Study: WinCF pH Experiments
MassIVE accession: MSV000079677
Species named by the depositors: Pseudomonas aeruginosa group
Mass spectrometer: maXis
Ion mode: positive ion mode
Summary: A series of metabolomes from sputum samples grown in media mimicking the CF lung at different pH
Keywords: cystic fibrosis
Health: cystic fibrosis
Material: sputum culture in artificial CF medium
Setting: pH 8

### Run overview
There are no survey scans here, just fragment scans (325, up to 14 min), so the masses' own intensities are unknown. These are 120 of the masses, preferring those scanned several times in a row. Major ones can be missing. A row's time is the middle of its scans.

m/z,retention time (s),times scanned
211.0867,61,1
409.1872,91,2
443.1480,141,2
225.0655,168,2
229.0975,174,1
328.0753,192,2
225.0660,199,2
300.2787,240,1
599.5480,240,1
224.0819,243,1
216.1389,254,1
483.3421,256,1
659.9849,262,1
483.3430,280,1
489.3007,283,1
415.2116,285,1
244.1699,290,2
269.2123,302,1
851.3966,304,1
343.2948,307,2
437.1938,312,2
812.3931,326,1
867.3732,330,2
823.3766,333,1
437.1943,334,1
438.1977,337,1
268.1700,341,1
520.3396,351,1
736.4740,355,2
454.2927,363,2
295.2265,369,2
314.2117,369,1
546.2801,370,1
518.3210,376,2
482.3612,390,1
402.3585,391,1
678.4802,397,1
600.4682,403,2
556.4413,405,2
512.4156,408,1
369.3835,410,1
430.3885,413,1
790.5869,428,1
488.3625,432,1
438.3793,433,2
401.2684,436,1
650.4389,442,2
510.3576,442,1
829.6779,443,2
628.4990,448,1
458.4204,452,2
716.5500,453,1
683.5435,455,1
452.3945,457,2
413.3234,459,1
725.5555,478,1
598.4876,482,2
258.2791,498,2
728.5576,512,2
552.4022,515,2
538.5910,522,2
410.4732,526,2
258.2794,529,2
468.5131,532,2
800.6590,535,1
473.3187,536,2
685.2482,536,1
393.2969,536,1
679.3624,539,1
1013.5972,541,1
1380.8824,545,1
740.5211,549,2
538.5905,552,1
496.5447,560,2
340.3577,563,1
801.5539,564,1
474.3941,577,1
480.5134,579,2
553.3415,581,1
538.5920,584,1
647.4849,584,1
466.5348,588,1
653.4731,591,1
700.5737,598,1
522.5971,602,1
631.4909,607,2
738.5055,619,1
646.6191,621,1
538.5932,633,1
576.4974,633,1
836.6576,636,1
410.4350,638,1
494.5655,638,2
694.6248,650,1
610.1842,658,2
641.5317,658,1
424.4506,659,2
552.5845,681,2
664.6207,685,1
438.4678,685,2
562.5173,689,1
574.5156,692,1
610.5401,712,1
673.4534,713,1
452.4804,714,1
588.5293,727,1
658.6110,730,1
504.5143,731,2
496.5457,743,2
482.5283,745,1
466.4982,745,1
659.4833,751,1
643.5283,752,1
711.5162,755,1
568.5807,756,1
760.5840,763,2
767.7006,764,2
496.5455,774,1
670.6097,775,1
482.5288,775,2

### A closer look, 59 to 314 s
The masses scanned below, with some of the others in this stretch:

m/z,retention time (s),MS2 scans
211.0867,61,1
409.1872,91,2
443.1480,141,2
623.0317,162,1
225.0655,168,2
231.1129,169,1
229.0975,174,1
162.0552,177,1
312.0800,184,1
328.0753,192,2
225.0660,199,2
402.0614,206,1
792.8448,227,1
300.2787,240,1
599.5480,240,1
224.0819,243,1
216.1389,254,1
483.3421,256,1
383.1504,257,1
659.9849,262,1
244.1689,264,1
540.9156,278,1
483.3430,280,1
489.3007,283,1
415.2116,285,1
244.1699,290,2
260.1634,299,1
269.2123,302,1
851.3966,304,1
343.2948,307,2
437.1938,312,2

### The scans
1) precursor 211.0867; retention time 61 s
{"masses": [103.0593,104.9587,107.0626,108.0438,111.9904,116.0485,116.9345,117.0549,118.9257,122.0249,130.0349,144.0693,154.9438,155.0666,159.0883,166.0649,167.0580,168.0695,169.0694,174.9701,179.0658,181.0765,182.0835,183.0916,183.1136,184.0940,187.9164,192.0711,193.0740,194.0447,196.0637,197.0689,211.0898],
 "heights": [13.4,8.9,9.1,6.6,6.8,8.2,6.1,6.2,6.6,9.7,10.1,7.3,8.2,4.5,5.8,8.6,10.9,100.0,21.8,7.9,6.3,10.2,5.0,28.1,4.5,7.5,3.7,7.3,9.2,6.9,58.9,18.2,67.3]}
Neutral losses: CO to 183.0916, CH2O to 181.0765. No formula scored well. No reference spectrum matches.

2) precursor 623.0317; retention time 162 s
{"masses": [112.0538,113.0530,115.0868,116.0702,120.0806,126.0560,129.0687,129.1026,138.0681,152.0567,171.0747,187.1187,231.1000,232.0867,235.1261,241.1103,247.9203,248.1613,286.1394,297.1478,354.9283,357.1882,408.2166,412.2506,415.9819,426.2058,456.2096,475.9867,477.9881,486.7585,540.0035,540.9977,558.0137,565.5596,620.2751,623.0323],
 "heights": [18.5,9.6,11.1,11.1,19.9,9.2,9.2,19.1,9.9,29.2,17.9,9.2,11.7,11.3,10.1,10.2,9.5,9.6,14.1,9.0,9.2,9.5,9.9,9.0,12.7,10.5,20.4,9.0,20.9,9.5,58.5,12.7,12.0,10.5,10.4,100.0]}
Small ions: 129.1026 C6H13N2O+, 120.0806 C8H10N+, 116.0702 C5H10NO2+, 115.0868 C5H11N2O+. Often a marker: 120.0806 (phenylalanine immonium); isomers are possible. No formula scored well. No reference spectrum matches.

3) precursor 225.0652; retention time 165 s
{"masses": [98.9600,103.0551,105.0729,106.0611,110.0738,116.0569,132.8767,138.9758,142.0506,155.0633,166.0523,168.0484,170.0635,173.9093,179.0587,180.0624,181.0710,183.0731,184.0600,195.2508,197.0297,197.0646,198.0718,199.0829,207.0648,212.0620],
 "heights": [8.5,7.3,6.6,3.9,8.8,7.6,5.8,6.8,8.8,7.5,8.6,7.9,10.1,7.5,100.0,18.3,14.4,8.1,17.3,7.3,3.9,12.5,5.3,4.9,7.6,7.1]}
C13H9N2O2+; most likely C13H8N2O2 as [M+H]+. No structure assigned.

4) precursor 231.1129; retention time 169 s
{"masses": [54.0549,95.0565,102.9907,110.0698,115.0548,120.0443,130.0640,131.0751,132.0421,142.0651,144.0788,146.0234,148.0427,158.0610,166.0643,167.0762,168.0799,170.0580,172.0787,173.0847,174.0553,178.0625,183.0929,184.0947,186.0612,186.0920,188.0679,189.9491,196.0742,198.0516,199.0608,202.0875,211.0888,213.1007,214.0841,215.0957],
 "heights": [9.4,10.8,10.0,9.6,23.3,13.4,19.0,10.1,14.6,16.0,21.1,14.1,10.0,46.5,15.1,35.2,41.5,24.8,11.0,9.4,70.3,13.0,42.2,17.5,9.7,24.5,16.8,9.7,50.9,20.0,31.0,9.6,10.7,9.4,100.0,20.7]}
The ion is C13H15N2O2+. A better scan would help confirm this.

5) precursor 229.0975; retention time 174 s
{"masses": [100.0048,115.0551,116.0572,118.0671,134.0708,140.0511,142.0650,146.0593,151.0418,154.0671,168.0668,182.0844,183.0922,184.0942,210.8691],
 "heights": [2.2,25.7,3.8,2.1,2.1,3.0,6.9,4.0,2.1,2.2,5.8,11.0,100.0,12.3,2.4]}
[M+H]+ of C13H12N2O2, probably CC1=NC(C(=O)O)Cc2c1[nH]c1ccccc21. (p = 0.70).
Chance of each structure for C13H12N2O2 [M+H]+: 70% CC1=NC(C(=O)O)Cc2c1[nH]c1ccccc21; 30% not listed
Fragment ions: 115.0551 = C9H7+; 142.0650 = C10H8N+; 182.0844 = C12H10N2+•; 183.0922 = C12H11N2+

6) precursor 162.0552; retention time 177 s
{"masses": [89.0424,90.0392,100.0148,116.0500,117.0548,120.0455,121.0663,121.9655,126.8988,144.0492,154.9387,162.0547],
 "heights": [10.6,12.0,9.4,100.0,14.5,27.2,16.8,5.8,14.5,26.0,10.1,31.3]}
Tentative composition C9H8NO2+. A better scan would help confirm this.

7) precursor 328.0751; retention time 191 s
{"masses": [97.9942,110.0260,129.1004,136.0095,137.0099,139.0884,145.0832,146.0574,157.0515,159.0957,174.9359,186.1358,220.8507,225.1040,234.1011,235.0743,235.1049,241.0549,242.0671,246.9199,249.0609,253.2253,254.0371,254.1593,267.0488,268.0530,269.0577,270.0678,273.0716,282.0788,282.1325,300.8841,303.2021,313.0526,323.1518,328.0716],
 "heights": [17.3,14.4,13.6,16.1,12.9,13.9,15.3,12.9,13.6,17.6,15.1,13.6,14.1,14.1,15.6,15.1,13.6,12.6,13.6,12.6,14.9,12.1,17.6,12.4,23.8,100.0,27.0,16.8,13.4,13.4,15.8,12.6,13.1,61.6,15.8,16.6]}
Tentative composition C16H14N3O3S+.

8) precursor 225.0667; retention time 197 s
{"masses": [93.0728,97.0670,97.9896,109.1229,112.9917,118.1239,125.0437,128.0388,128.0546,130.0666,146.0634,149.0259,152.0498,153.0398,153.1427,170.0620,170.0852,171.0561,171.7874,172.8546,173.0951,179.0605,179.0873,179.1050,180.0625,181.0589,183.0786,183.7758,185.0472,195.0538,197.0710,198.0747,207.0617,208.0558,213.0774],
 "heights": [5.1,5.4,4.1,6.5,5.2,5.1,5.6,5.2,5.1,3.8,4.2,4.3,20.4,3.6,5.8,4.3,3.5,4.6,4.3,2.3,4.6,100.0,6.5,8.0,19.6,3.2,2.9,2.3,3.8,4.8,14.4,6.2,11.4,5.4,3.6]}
Tentatively phenazine-1-carboxylic acid, O=C(O)c1cccc2nc3ccccc3nc12 (C13H8N2O2, [M+H]+). (p = 0.57).
Chance of each structure for C13H8N2O2 [M+H]+: 57% phenazine-1-carboxylic acid, O=C(O)c1cccc2nc3ccccc3nc12; 43% not listed
Fragment ions: 152.0498 = C11H6N+; 171.0561 = C10H7N2O+; 179.0605 = C12H7N2+; 195.0538 = C12H7N2O+; 197.0710 = C12H9N2O+

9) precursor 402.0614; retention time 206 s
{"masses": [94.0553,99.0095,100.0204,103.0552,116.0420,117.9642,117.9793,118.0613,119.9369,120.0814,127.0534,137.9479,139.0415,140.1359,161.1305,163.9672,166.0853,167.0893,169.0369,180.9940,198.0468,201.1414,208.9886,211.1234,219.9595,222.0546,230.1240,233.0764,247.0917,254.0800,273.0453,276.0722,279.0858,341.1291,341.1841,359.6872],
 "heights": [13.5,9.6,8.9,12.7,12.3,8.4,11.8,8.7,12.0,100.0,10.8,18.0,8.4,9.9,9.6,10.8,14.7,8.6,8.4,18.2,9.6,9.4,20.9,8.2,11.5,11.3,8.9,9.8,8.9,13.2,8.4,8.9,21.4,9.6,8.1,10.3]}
Small ions: 127.0534 C10H7+, 120.0814 C8H10N+. Often a marker: 120.0814 (phenylalanine immonium); isomers are possible. No formula scored well. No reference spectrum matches.

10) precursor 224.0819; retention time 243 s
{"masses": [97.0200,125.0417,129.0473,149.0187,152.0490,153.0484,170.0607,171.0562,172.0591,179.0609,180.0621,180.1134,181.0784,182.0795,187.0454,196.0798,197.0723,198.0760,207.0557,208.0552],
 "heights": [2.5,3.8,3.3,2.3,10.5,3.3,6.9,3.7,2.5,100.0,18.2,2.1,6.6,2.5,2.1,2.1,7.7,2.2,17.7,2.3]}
C13H10N3O+; most likely C13H9N3O as [M+H]+. No structure assigned. A better scan would help confirm this. (p = 0.92).
Chance of each structure for C13H9N3O [M+H]+: 38% phenazine-1-carboxamide, NC(=O)c1cccc2nc3ccccc3nc12; 62% not listed
Fragment ions: 152.0490 = C11H6N+; 170.0607 = C11H8NO+; 179.0609 = C12H7N2+; 207.0557 = C13H7N2O+

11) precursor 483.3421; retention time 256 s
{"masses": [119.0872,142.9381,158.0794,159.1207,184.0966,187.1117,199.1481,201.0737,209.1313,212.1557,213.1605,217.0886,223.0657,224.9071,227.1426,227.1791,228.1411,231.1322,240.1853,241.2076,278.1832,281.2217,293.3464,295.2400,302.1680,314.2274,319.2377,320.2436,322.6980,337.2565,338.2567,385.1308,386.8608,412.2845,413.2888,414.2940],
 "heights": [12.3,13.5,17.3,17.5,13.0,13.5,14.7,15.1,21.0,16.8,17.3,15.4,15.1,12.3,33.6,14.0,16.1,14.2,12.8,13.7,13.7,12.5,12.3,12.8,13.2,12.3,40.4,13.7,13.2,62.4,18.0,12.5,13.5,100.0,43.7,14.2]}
Tentatively glycocholic acid, CC(CCC(=O)NCC(=O)O)C1CCC2C3C(O)CC4CC(O)CCC4(C)C3CC(O)C12C (C26H43NO6, [M+NH4]+). (p = 0.61).
Chance of each structure for C26H43NO6 [M+NH4]+: 61% glycocholic acid, CC(CCC(=O)NCC(=O)O)C1CCC2C3C(O)CC4CC(O)CCC4(C)C3CC(O)C12C; 4% CC(CCC(=O)NCC(=O)O)C1CCC2C3CC(O)C4CC(O)CCC4(C)C3CC(O)C12C; 4% CC(CCC(=O)NCC(=O)O)C1CCC2C3CC(O)C4C(O)CCCC4(C)C3CC(O)C12C; 31% not listed
Fragment ions: 184.0966 = C9H14NO3+; 187.1117 = C13H15O+; 199.1481 = C15H19+; 209.1313 = C16H17+; 212.1557 = C16H20+•; 213.1605 = C11H21N2O2+; 217.0886 = C16H11N+•; 227.1426 = C16H19O+; 227.1791 = C17H23+; 231.1322 = C10H19N2O4+; 281.2217 = C16H29N2O2+; 319.2377 = C19H31N2O2+; 337.2565 = C17H37O6+; 338.2567 = C19H34N2O3+•; 412.2845 = C26H38NO3+

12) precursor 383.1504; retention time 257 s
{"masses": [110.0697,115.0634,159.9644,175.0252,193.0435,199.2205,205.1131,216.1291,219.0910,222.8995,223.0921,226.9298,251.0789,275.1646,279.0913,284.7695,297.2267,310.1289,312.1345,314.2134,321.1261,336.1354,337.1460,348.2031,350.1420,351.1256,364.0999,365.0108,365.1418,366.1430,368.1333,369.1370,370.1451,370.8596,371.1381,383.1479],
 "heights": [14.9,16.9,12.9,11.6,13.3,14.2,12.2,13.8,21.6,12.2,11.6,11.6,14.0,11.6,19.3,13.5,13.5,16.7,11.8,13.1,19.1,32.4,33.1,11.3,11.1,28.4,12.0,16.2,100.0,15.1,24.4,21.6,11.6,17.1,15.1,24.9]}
C23H19N4O2+; most likely C23H18N4O2 as [M+H]+. No structure assigned.

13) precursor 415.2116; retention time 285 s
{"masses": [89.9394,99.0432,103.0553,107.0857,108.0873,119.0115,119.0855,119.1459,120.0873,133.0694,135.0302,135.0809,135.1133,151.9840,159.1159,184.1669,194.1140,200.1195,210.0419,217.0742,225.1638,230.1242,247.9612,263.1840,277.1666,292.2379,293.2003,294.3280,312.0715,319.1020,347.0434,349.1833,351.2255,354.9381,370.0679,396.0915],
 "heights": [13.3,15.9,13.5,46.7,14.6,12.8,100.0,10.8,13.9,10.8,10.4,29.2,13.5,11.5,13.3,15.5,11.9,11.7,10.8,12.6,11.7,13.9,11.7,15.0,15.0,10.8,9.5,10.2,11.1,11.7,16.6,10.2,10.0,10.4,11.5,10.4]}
C24H31O6+; most likely C24H30O6 as [M+H]+. No structure assigned.

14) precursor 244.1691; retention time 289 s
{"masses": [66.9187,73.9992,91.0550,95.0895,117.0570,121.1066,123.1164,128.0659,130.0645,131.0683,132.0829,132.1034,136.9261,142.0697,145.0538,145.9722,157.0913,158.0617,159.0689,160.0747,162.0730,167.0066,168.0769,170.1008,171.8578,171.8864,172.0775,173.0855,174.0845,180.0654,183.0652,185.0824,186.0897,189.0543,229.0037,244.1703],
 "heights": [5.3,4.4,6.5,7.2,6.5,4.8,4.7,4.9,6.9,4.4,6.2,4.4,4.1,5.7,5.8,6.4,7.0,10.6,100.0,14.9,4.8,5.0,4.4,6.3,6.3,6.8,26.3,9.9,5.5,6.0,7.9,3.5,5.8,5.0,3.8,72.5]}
The ion is C16H22NO+.

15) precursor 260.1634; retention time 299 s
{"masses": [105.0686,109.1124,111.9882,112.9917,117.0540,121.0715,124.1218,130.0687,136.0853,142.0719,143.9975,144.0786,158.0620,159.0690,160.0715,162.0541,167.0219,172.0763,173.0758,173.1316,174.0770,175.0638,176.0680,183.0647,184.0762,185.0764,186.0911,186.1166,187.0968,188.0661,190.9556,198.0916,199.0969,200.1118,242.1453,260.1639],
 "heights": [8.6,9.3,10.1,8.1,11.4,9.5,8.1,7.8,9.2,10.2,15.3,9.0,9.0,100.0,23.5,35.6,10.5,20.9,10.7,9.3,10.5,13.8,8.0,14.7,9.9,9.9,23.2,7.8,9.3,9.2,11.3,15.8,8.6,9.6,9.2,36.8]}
C16H22NO2+; most likely C16H21NO2 as [M+H]+. No structure assigned.

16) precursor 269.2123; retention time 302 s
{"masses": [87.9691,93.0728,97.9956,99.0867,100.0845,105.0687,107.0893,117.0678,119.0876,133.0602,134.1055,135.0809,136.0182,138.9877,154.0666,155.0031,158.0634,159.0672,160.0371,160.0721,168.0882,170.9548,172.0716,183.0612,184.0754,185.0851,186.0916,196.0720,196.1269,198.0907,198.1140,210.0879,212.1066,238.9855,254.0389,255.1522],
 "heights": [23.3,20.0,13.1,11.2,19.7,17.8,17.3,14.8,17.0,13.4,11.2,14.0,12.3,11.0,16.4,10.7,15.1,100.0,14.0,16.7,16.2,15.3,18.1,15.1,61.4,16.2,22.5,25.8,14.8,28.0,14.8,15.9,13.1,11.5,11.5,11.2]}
No formula scored well. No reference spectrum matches.

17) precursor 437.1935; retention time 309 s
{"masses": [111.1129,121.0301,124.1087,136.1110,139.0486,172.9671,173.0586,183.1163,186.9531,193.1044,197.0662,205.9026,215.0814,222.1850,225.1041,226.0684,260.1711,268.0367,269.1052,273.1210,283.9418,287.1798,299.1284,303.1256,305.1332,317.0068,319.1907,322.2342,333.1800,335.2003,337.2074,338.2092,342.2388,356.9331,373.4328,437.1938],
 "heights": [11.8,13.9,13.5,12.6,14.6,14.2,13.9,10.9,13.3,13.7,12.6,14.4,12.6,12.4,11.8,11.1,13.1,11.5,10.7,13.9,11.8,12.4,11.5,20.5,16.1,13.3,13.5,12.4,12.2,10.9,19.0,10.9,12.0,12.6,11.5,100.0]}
Tentative composition C24H30NaO6+. A better scan would help confirm this. Much of the strong signal is not assigned to this ion.

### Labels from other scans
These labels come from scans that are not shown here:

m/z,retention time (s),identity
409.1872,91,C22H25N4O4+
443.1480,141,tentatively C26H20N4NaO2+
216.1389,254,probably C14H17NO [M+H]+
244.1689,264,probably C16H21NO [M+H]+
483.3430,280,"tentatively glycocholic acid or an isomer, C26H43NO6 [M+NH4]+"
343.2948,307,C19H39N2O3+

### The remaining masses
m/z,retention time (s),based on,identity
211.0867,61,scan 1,unassigned
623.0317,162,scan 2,unassigned
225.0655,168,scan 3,probably C13H8N2O2 [M+H]+
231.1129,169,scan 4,probably C13H15N2O2+
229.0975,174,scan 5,"likely CC1=NC(C(=O)O)Cc2c1[nH]c1ccccc21, C13H12N2O2 [M+H]+"
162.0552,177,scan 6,tentatively C9H8NO2+
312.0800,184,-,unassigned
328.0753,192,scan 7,tentatively C16H14N3O3S+
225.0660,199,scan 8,"tentatively phenazine-1-carboxylic acid, C13H8N2O2 [M+H]+"
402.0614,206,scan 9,unassigned
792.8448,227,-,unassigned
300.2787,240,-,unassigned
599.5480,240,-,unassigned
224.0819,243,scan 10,probably C13H9N3O [M+H]+
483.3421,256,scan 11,"tentatively glycocholic acid, C26H43NO6 [M+NH4]+"
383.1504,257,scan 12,probably C23H18N4O2 [M+H]+
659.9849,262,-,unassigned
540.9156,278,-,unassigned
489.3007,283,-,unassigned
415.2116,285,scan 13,probably C24H30O6 [M+H]+
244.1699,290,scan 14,probably C16H22NO+
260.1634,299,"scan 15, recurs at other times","probably C16H21NO2 [M+H]+ (perhaps background, or a peak's tail)"
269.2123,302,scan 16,unassigned
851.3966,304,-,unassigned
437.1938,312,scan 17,tentatively C24H30NaO6+ (the spectrum may be mixed)